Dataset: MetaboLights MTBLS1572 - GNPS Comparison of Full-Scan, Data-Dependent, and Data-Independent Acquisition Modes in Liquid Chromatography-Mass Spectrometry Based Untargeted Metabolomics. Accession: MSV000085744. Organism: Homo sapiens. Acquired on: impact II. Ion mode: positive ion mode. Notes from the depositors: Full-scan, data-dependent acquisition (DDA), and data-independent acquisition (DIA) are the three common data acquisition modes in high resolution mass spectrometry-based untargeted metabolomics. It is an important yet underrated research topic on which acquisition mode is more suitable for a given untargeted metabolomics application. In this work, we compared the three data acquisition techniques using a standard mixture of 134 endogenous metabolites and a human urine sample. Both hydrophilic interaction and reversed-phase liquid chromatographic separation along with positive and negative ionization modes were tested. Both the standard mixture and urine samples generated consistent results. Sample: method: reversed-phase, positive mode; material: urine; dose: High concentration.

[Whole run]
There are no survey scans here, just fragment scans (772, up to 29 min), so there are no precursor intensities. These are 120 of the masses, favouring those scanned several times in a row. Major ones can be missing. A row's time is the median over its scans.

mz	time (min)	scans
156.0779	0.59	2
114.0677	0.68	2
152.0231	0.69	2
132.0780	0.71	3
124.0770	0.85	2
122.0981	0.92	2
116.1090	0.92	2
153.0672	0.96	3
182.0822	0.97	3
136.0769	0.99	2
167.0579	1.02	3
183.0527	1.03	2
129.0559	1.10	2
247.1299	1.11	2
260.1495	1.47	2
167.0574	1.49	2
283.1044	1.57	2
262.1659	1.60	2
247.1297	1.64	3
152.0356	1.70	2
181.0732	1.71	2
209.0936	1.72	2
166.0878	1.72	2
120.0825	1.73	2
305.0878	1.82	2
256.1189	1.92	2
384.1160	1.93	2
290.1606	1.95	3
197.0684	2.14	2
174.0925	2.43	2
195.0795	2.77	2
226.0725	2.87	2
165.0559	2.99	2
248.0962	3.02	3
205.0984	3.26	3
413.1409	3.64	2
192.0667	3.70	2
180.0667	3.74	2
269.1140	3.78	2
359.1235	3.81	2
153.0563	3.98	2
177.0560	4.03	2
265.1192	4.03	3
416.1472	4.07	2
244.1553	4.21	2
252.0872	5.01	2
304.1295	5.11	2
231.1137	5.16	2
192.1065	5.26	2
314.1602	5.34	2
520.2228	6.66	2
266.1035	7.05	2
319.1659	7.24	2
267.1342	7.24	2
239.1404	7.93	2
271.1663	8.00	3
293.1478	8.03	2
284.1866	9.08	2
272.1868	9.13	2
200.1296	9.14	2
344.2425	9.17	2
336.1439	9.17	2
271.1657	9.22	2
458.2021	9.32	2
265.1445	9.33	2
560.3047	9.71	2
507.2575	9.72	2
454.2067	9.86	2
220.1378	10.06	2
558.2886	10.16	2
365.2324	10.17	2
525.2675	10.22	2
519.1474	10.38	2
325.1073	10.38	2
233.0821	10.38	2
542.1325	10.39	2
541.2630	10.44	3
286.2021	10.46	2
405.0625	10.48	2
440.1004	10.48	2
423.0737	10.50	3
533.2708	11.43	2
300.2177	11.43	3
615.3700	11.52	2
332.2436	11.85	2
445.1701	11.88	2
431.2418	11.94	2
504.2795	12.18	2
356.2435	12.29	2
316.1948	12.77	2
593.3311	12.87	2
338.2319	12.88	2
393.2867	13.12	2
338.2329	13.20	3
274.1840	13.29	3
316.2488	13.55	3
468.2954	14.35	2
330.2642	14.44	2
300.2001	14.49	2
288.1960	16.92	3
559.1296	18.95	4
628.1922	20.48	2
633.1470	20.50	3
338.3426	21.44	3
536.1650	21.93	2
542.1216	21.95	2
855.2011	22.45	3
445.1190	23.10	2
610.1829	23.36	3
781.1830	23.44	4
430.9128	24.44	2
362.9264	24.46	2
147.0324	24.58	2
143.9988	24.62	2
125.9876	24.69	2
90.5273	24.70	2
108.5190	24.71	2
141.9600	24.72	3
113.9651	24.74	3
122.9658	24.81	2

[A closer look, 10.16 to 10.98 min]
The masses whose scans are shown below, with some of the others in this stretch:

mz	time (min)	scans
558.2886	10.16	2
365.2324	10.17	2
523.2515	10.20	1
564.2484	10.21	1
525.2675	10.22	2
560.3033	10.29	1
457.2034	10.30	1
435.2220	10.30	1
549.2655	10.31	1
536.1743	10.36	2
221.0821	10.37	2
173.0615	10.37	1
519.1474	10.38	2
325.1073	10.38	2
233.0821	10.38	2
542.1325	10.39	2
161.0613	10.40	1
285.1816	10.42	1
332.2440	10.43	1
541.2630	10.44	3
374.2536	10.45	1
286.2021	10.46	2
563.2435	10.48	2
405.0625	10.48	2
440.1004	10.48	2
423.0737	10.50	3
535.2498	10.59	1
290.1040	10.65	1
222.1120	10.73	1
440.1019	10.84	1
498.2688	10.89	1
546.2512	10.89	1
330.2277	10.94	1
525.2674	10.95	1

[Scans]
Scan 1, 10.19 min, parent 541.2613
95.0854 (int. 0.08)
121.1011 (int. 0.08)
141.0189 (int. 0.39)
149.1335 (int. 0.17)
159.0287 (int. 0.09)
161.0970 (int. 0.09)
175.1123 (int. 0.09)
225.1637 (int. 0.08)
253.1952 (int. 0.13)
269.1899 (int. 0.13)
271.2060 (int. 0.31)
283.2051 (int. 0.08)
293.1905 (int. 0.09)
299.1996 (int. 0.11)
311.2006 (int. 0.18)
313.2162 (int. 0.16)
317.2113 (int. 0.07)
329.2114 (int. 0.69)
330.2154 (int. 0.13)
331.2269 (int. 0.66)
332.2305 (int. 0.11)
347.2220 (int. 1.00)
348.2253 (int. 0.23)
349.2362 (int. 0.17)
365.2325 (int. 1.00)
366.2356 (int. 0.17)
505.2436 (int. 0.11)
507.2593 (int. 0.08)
Tentative composition C27H41O11+. Another ion of the same compound would help confirm this. Estimated probability 0.74.
Peak formulas, by exact mass: 505.2436: C27H37O9+ (loss of 2 H2O); 365.2325: C21H33O5+; 349.2362: C21H33O4+; 347.2220: C21H31O4+; 331.2269: C21H31O3+; 329.2114: C21H29O3+; 317.2113: C20H29O3+; 313.2162: C21H29O2+; 311.2006: C21H27O2+; 299.1996: C20H27O2+; 293.1905: C21H25O+; 283.2051: C20H27O+; 271.2060: C19H27O+; 269.1899: C19H25O+; 253.1952: C19H25+; 225.1637: C17H21+; 175.1123: C12H15O+; 161.0970: C11H13O+; 159.0287: C6H7O5+; 149.1335: C11H17+; 141.0189: C6H5O4+; 121.1011: C9H13+; 95.0854: C7H11+

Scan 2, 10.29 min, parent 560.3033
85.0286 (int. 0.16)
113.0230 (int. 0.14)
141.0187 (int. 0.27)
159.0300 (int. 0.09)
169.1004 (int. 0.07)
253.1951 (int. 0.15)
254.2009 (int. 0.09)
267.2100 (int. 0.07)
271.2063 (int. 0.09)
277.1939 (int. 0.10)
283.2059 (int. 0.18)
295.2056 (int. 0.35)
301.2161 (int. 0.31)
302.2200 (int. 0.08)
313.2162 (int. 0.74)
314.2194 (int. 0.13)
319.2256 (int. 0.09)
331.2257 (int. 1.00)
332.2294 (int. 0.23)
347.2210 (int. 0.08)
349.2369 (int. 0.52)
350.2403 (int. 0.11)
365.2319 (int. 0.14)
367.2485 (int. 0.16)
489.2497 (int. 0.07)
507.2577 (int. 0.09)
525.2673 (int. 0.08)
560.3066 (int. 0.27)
C27H46NO11+; most likely C27H42O11 as [M+NH4]+. No structure assigned. Estimated probability 0.94. Likely class: Steroids and steroid derivatives.
Peak formulas, by exact mass: 560.3066: C27H46NO11+ (precursor); 525.2673: C27H41O10+ (loss of H2O + NH3); 507.2577: C27H39O9+ (loss of 2 H2O + NH3); 489.2497: C27H37O8+; 367.2485: C21H35O5+; 365.2319: C21H33O5+; 349.2369: C21H33O4+; 347.2210: C21H31O4+; 331.2257: C21H31O3+; 319.2256: C20H31O3+; 301.2161: C20H29O2+; 295.2056: C21H27O+; 283.2059: C20H27O+; 277.1939: C21H25+; 271.2063: C19H27O+; 267.2100: C20H27+; 253.1951: C19H25+; 169.1004: C13H13+; 159.0300: C6H7O5+; 141.0187: C6H5O4+; 113.0230: C5H5O3+; 85.0286: C4H5O2+
Chance of each structure for C27H42O11 [M+NH4]+: Cortolone-3-glucuronide, CC12CC(OC3OC(C(=O)O)C(O)C(O)C3O)CCC1CCC1C2C(=O)CC2(C)C1CCC2(O)C(O)CO 12%; CC12CCC(OC3OC(C(=O)O)C(O)C(O)C3O)CC1CCC1C2C(=O)CC2(C)C1CCC2(O)C(O)CO 9%; CC12CCC(O)CC1CCC1C2C(O)CC2(C)C1CCC2(O)C(=O)COC1OC(C(=O)O)C(O)C(O)C1O 8%; none of these 71%

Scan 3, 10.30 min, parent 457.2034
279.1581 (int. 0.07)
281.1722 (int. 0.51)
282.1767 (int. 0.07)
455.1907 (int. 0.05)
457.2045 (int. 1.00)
C20H34NaO10+; most likely C20H34O10 as [M+Na]+. No structure assigned. Another ion of the same compound would help confirm this. Estimated probability 0.85.
Peak formulas, by exact mass: 457.2045: C20H34NaO10+ (precursor); 281.1722: C14H26NaO4+

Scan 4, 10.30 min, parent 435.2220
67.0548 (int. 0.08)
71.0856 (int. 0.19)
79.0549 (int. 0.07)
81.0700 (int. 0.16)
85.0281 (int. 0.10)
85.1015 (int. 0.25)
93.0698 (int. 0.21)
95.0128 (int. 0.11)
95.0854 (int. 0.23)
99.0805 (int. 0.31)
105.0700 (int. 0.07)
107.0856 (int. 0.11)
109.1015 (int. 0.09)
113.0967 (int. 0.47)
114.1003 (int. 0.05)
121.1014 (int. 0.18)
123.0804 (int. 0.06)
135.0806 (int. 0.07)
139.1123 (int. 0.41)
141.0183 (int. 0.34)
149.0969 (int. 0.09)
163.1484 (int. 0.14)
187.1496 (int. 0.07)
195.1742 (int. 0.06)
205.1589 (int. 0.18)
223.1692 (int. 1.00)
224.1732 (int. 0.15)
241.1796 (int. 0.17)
Comes out with scan 3, and together they fit one molecule, C20H34O10, as [M+Na]+ there and [M+H]+ here. So this ion is probably C20H35O10+.
Peak formulas, by exact mass: 241.1796: C14H25O3+; 223.1692: C14H23O2+; 205.1589: C14H21O+; 195.1742: C13H23O+; 187.1496: C14H19+; 163.1484: C12H19+; 149.0969: C10H13O+; 141.0183: C6H5O4+; 139.1123: C9H15O+; 135.0806: C9H11O+; 123.0804: C8H11O+; 121.1014: C9H13+; 113.0967: C7H13O+; 109.1015: C8H13+; 107.0856: C8H11+; 105.0700: C8H9+; 99.0805: C6H11O+; 95.0854: C7H11+; 95.0128: C5H3O2+; 93.0698: C7H9+; 85.1015: C6H13+; 85.0281: C4H5O2+; 81.0700: C6H9+; 79.0549: C6H7+; 71.0856: C5H11+; 67.0548: C5H7+

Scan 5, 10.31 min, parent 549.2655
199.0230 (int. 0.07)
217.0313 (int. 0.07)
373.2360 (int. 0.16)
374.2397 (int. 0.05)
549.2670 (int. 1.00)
C27H42NaO10+; most likely C27H42O10 as [M+Na]+. No structure assigned. Estimated probability 0.98.
Peak formulas, by exact mass: 549.2670: C27H42NaO10+ (precursor); 373.2360: C21H34NaO4+

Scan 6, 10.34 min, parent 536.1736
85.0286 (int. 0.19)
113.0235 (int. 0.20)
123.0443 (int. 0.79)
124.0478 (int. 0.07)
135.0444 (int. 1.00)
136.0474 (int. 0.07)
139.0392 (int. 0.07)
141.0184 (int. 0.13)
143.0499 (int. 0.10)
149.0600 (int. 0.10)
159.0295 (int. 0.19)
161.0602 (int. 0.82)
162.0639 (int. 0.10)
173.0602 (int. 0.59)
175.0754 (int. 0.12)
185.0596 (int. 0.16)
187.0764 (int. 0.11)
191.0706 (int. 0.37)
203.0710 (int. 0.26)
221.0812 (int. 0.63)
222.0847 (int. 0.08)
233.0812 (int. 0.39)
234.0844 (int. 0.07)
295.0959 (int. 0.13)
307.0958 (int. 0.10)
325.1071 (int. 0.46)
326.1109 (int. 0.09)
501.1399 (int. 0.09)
Tentatively O=C(O)C1OC(Oc2ccc(C3OCC4C(c5ccc6c(c5)OCO6)OCC34)cc2O)C(O)C(O)C1O or a related isomer (C25H26O12, [M+NH4]+). Estimated probability 0.52.
Peak formulas, by exact mass: 501.1399: C25H25O11+ (loss of H2O + NH3); 325.1071: C19H17O5+; 307.0958: C19H15O4+; 295.0959: C18H15O4+; 233.0812: C13H13O4+; 221.0812: C12H13O4+; 203.0710: C12H11O3+; 191.0706: C11H11O3+; 187.0764: C12H11O2+; 185.0596: C12H9O2+; 175.0754: C11H11O2+; 173.0602: C11H9O2+; 161.0602: C10H9O2+; 159.0295: C6H7O5+; 149.0600: C9H9O2+; 143.0499: C10H7O+; 141.0184: C6H5O4+; 139.0392: C7H7O3+; 135.0444: C8H7O2+; 123.0443: C7H7O2+; 113.0235: C5H5O3+; 85.0286: C4H5O2+
Chance of each structure for C25H26O12 [M+NH4]+: O=C(O)C1OC(Oc2ccc(C3OCC4C(c5ccc6c(c5)OCO6)OCC34)cc2O)C(O)C(O)C1O 39%; O=C(O)C1OC(Oc2cc(C3OCC4C(c5ccc6c(c5)OCO6)OCC34)ccc2O)C(O)C(O)C1O 24%; none of these 37%

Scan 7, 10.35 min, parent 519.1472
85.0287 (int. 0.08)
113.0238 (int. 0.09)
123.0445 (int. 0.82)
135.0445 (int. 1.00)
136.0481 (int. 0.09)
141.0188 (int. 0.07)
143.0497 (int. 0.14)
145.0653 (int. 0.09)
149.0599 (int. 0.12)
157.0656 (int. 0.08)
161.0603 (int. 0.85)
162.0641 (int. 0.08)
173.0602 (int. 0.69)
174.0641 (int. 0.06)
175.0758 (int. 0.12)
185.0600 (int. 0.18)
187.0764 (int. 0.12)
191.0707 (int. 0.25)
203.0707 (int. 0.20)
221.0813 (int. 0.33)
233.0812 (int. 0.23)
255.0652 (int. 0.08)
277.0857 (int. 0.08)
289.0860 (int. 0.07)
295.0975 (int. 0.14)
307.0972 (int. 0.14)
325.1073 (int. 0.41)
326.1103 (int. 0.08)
Comes out with scan 6, and the two masses fit one molecule, C25H26O12, as [M+NH4]+ there and [M+H]+ here. Tentatively O=C(O)C1OC(Oc2ccc(C3OCC4C(c5ccc6c(c5)OCO6)OCC34)cc2O)C(O)C(O)C1O or a related isomer (C25H26O12, [M+H]+). Estimated probability 0.50. Likely class: Lignan glycosides.
Peak formulas, by exact mass: 325.1073: C19H17O5+; 307.0972: C19H15O4+; 295.0975: C18H15O4+; 289.0860: C19H13O3+; 277.0857: C18H13O3+; 255.0652: C15H11O4+; 233.0812: C13H13O4+; 221.0813: C12H13O4+; 203.0707: C12H11O3+; 191.0707: C11H11O3+; 187.0764: C12H11O2+; 185.0600: C12H9O2+; 175.0758: C11H11O2+; 173.0602: C11H9O2+; 161.0603: C10H9O2+; 157.0656: C11H9O+; 149.0599: C9H9O2+; 145.0653: C10H9O+; 143.0497: C10H7O+; 141.0188: C6H5O4+; 135.0445: C8H7O2+; 123.0445: C7H7O2+; 113.0238: C5H5O3+; 85.0287: C4H5O2+
Chance of each structure for C25H26O12 [M+H]+: O=C(O)C1OC(Oc2ccc(C3OCC4C(c5ccc6c(c5)OCO6)OCC34)cc2O)C(O)C(O)C1O 36%; O=C(O)C1OC(Oc2cc(C3OCC4C(c5ccc6c(c5)OCO6)OCC34)ccc2O)C(O)C(O)C1O 8%; none of these 56%

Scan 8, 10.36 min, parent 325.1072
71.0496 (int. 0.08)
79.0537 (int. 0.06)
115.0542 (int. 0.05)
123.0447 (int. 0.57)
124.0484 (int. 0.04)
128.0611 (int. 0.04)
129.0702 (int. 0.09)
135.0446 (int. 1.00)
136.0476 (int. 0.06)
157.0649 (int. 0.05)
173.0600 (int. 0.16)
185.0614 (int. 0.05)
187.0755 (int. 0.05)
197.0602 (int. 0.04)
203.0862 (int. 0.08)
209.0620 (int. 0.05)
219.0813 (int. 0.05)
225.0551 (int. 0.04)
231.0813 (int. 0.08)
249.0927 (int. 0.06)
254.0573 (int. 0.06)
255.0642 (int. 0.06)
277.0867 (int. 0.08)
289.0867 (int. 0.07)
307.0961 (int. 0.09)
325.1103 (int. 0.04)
Composition C19H17O5+; not identified further. Estimated probability 0.99.
Peak formulas, by exact mass: 325.1103: C19H17O5+ (precursor); 307.0961: C19H15O4+ (loss of H2O); 289.0867: C19H13O3+ (loss of 2 H2O); 277.0867: C18H13O3+ (loss of CH4O2); 255.0642: C15H11O4+ (loss of C4H6O); 249.0927: C17H13O2+ (loss of C2H4O3); 231.0813: C17H11O+ (loss of C2H6O4); 225.0551: C14H9O3+; 219.0813: C16H11O+; 209.0620: C14H9O2+; 203.0862: C16H11+; 197.0602: C13H9O2+; 187.0755: C12H11O2+; 185.0614: C12H9O2+; 173.0600: C11H9O2+; 157.0649: C11H9O+; 135.0446: C8H7O2+; 129.0702: C10H9+; 123.0447: C7H7O2+; 115.0542: C9H7+; 79.0537: C6H7+; 71.0496: C4H7O+

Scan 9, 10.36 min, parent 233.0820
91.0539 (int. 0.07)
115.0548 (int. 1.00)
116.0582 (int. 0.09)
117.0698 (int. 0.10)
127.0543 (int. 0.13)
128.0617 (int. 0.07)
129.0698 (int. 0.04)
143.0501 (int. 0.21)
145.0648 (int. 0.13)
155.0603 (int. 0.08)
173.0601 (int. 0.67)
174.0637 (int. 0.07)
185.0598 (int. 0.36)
Composition C13H13O4+; not identified further. Estimated probability 0.99.
Peak formulas, by exact mass: 185.0598: C12H9O2+ (loss of CH4O2); 173.0601: C11H9O2+ (loss of C2H4O2); 145.0648: C10H9O+ (loss of C3H4O3); 143.0501: C10H7O+ (loss of C3H6O3); 129.0698: C10H9+; 127.0543: C10H7+; 117.0698: C9H9+; 115.0548: C9H7+; 91.0539: C7H7+

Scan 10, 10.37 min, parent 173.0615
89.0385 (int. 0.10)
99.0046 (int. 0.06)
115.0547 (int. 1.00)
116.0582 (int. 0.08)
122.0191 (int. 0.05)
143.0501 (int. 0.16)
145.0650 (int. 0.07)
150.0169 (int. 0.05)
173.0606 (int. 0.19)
Tentative composition C11H9O2+. May be an in-source fragment. Estimated probability 0.90.
Peak formulas, by exact mass: 173.0606: C11H9O2+ (precursor); 145.0650: C10H9O+ (loss of CO); 143.0501: C10H7O+ (loss of CH2O); 115.0547: C9H7+ (loss of C2H2O2); 89.0385: C7H5+ (loss of C4H4O2)

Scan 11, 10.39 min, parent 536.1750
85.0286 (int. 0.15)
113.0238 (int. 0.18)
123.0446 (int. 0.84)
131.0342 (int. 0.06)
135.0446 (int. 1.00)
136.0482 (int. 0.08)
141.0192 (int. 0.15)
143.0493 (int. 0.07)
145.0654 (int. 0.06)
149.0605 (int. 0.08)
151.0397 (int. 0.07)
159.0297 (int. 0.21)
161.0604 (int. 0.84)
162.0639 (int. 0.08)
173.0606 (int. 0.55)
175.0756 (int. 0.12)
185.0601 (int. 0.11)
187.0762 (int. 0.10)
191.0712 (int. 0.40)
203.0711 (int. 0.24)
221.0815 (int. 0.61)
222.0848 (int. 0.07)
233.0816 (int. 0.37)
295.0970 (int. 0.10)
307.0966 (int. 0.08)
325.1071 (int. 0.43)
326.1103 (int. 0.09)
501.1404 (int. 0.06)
Tentatively O=C(O)C1OC(Oc2ccc(C3OCC4C(c5ccc6c(c5)OCO6)OCC34)cc2O)C(O)C(O)C1O or a related isomer (C25H26O12, [M+NH4]+). Estimated probability 0.52. Likely class: Lignan glycosides.
Peak formulas, by exact mass: 501.1404: C25H25O11+ (loss of H2O + NH3); 325.1071: C19H17O5+; 307.0966: C19H15O4+; 295.0970: C18H15O4+; 233.0816: C13H13O4+; 221.0815: C12H13O4+; 203.0711: C12H11O3+; 191.0712: C11H11O3+; 187.0762: C12H11O2+; 185.0601: C12H9O2+; 175.0756: C11H11O2+; 173.0606: C11H9O2+; 161.0604: C10H9O2+; 159.0297: C6H7O5+; 151.0397: C8H7O3+; 149.0605: C9H9O2+; 145.0654: C10H9O+; 143.0493: C10H7O+; 141.0192: C6H5O4+; 135.0446: C8H7O2+; 131.0342: C5H7O4+; 123.0446: C7H7O2+; 113.0238: C5H5O3+; 85.0286: C4H5O2+
Chance of each structure for C25H26O12 [M+NH4]+: O=C(O)C1OC(Oc2ccc(C3OCC4C(c5ccc6c(c5)OCO6)OCC34)cc2O)C(O)C(O)C1O 39%; O=C(O)C1OC(Oc2cc(C3OCC4C(c5ccc6c(c5)OCO6)OCC34)ccc2O)C(O)C(O)C1O 24%; none of these 37%

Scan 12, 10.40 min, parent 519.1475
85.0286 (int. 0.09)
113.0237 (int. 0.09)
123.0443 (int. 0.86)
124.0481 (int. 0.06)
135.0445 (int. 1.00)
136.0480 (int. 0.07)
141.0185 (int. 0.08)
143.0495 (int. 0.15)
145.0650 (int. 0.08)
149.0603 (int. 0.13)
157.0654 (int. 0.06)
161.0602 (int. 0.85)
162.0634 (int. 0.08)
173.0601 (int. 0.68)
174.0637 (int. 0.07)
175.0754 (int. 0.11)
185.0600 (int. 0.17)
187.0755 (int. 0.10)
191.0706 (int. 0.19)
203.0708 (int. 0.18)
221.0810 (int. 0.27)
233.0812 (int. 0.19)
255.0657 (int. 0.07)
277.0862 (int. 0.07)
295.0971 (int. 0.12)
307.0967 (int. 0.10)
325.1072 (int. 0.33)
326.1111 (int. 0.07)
Elutes with scan 6, and the two masses fit one molecule, C25H26O12, as [M+NH4]+ there and [M+H]+ here. Tentatively O=C(O)C1OC(Oc2ccc(C3OCC4C(c5ccc6c(c5)OCO6)OCC34)cc2O)C(O)C(O)C1O or a related isomer (C25H26O12, [M+H]+). Estimated probability 0.50.
Peak formulas, by exact mass: 325.1072: C19H17O5+; 307.0967: C19H15O4+; 295.0971: C18H15O4+; 277.0862: C18H13O3+; 255.0657: C15H11O4+; 233.0812: C13H13O4+; 221.0810: C12H13O4+; 203.0708: C12H11O3+; 191.0706: C11H11O3+; 187.0755: C12H11O2+; 185.0600: C12H9O2+; 175.0754: C11H11O2+; 173.0601: C11H9O2+; 161.0602: C10H9O2+; 157.0654: C11H9O+; 149.0603: C9H9O2+; 145.0650: C10H9O+; 143.0495: C10H7O+; 141.0185: C6H5O4+; 135.0445: C8H7O2+; 123.0443: C7H7O2+; 113.0237: C5H5O3+; 85.0286: C4H5O2+
Chance of each structure for C25H26O12 [M+H]+: O=C(O)C1OC(Oc2ccc(C3OCC4C(c5ccc6c(c5)OCO6)OCC34)cc2O)C(O)C(O)C1O 36%; O=C(O)C1OC(Oc2cc(C3OCC4C(c5ccc6c(c5)OCO6)OCC34)ccc2O)C(O)C(O)C1O 8%; none of these 56%

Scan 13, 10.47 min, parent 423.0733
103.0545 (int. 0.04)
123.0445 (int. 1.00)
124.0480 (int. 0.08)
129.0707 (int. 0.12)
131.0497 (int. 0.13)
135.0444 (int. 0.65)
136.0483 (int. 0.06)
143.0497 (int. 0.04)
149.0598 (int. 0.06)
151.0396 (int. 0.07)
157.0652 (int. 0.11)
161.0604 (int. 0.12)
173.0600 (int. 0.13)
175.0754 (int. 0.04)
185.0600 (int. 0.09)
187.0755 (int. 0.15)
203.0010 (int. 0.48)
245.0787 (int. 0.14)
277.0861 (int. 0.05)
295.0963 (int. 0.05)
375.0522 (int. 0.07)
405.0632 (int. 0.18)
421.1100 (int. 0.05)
Tentative composition C19H19O9S+. Another ion of the same compound would help confirm this. Estimated probability 0.67.
Peak formulas, by exact mass: 405.0632: C19H17O8S+ (loss of H2O); 375.0522: C18H15O7S+ (loss of CH4O2); 295.0963: C18H15O4+; 277.0861: C18H13O3+; 245.0787: C14H13O4+; 203.0010: C7H7O5S+; 187.0755: C12H11O2+; 185.0600: C12H9O2+; 175.0754: C11H11O2+; 173.0600: C11H9O2+; 161.0604: C10H9O2+; 157.0652: C11H9O+; 151.0396: C8H7O3+; 149.0598: C9H9O2+; 143.0497: C10H7O+; 135.0444: C8H7O2+; 131.0497: C9H7O+; 129.0707: C10H9+; 123.0445: C7H7O2+; 103.0545: C8H7+

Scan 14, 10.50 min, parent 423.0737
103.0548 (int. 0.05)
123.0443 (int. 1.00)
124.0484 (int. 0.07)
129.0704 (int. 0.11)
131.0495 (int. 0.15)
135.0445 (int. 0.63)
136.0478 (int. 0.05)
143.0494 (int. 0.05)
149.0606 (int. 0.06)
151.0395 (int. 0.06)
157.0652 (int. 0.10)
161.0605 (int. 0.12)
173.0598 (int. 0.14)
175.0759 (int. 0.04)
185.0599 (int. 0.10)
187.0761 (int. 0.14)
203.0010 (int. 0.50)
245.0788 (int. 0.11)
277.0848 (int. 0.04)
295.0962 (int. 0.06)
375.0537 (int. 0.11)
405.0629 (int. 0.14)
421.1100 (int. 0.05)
Precursor loses H2O to 405.0629. Formula candidates: C14H19N2O11S+ 0.27. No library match.

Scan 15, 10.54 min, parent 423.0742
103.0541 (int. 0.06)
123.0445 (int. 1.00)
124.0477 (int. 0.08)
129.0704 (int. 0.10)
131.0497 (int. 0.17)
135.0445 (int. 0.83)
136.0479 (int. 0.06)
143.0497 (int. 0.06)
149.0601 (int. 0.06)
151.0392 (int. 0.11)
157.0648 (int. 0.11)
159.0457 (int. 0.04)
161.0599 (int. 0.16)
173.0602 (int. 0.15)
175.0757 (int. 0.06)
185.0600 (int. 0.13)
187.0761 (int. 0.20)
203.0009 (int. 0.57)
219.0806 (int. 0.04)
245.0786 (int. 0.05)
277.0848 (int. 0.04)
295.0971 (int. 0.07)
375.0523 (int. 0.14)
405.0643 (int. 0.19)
Tentative composition C19H19O9S+. Another ion of the same compound would help confirm this. Estimated probability 0.54.
Peak formulas, by exact mass: 405.0643: C19H17O8S+ (loss of H2O); 375.0523: C18H15O7S+ (loss of CH4O2); 277.0848: C18H13O3+; 245.0786: C14H13O4+; 219.0806: C16H11O+; 203.0009: C7H7O5S+; 187.0761: C12H11O2+; 185.0600: C12H9O2+; 175.0757: C11H11O2+; 173.0602: C11H9O2+; 161.0599: C10H9O2+; 159.0457: C10H7O2+; 157.0648: C11H9O+; 151.0392: C8H7O3+; 149.0601: C9H9O2+; 143.0497: C10H7O+; 135.0445: C8H7O2+; 131.0497: C9H7O+; 129.0704: C10H9+; 123.0445: C7H7O2+; 103.0541: C8H7+

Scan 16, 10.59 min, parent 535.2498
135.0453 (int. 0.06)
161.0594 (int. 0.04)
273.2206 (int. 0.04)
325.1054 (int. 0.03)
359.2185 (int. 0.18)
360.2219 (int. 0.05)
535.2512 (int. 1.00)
Precursor loses C6H8O6 to 359.2185. Formula candidates: C27H39N2O7S+ 0.09. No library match.

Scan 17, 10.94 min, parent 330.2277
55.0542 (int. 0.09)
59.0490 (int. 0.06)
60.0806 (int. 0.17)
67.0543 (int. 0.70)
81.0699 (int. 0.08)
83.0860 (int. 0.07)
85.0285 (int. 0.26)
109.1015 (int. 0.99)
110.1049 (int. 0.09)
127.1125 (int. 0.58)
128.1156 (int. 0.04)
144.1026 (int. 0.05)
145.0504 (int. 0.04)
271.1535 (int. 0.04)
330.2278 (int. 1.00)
C17H32NO5+; most likely C17H31NO5 as [M+H]+. No structure assigned. Estimated probability 0.90.
Peak formulas, by exact mass: 330.2278: C17H32NO5+ (precursor); 271.1535: C14H23O5+ (loss of C3H9N); 145.0504: C6H9O4+; 144.1026: C7H14NO2+; 127.1125: C8H15O+; 109.1015: C8H13+; 85.0285: C4H5O2+; 83.0860: C6H11+; 81.0699: C6H9+; 67.0543: C5H7+; 60.0806: C3H10N+; 59.0490: C3H7O+; 55.0542: C4H7+

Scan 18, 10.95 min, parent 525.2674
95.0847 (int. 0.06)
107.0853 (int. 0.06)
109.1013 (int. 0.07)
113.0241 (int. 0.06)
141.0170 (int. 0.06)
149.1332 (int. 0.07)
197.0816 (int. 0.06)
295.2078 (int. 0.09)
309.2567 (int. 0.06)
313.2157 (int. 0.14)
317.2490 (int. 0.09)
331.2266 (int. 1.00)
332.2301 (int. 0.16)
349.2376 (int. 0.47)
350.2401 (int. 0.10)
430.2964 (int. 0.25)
Precursor loses C6H8O6 to 349.2376. By mass alone: 149.1332 C11H17+, 113.0241 C5H5O3+. No confident formula. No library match.

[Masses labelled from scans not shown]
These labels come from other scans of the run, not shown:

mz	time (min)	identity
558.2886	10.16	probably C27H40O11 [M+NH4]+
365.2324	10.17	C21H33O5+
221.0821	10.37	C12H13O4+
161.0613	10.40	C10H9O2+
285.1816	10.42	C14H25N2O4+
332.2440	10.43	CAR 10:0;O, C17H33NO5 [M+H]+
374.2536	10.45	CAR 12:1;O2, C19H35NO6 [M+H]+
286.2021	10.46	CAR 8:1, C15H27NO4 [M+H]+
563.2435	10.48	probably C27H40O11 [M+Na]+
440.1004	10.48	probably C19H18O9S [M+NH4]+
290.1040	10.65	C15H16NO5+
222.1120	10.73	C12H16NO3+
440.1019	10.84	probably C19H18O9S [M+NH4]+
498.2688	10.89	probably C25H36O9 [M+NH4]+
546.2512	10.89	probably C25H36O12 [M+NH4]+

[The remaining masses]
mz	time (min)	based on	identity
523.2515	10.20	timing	probably [M+H-H2O]+ of the molecule that gives 558.2886 (C27H40O11)
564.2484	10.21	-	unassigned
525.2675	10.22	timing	probably [M+H-H2O]+ of the molecule that gives 560.3033 (C27H42O11)
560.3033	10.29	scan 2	probably C27H42O11 [M+NH4]+
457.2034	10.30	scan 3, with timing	probably [M+Na]+ of the molecule that gives 435.2220 (C20H34O10)
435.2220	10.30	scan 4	probably C20H34O10 [M+H]+
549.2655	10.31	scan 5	probably C27H42O10 [M+Na]+
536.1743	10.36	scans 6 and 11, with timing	probably [M+NH4]+ of the molecule that gives 519.1474 (C25H26O12)
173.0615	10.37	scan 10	tentatively C11H9O2+
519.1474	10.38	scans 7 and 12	tentatively O=C(O)C1OC(Oc2ccc(C3OCC4C(c5ccc6c(c5)OCO6)OCC34)cc2O)C(O)C(O)C1O or an isomer, C25H26O12 [M+H]+
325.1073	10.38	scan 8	C19H17O5+
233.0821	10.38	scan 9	C13H13O4+
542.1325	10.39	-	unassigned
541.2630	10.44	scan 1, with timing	probably [M+H]+ of the molecule that gives 563.2435 (C27H40O11)
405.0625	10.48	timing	probably [M+H-H2O]+ of the molecule that gives 440.1004 (C19H18O9S)
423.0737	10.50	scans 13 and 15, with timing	probably [M+H]+ of the molecule that gives 440.1004 (C19H18O9S)
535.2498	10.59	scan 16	unassigned
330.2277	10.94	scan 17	probably C17H31NO5 [M+H]+
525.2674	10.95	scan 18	unassigned

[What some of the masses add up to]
- At 10.16 min, 2 masses probably come from one molecule, C27H40O11: 558.2886 [M+NH4]+ and 523.2515 [M+H-H2O]+.
- At 10.29 min, 2 masses probably come from one molecule, C27H42O11: 560.3033 [M+NH4]+ and 525.2675 [M+H-H2O]+.
- At 10.30 min, 2 masses probably come from one molecule, C20H34O10: 435.2220 [M+H]+ and 457.2034 [M+Na]+.
- At 10.38 min, 2 masses probably come from one molecule, tentatively O=C(O)C1OC(Oc2ccc(C3OCC4C(c5ccc6c(c5)OCO6)OCC34)cc2O)C(O)C(O)C1O or an isomer (C25H26O12): 519.1474 [M+H]+ and 536.1743 [M+NH4]+.
- At 10.48 min, 2 masses probably come from one molecule, C27H40O11: 563.2435 [M+Na]+ and 541.2630 [M+H]+.
- At 10.48 min, 3 masses probably come from one molecule, C19H18O9S: 440.1004 [M+NH4]+, 423.0737 [M+H]+ and 405.0625 [M+H-H2O]+.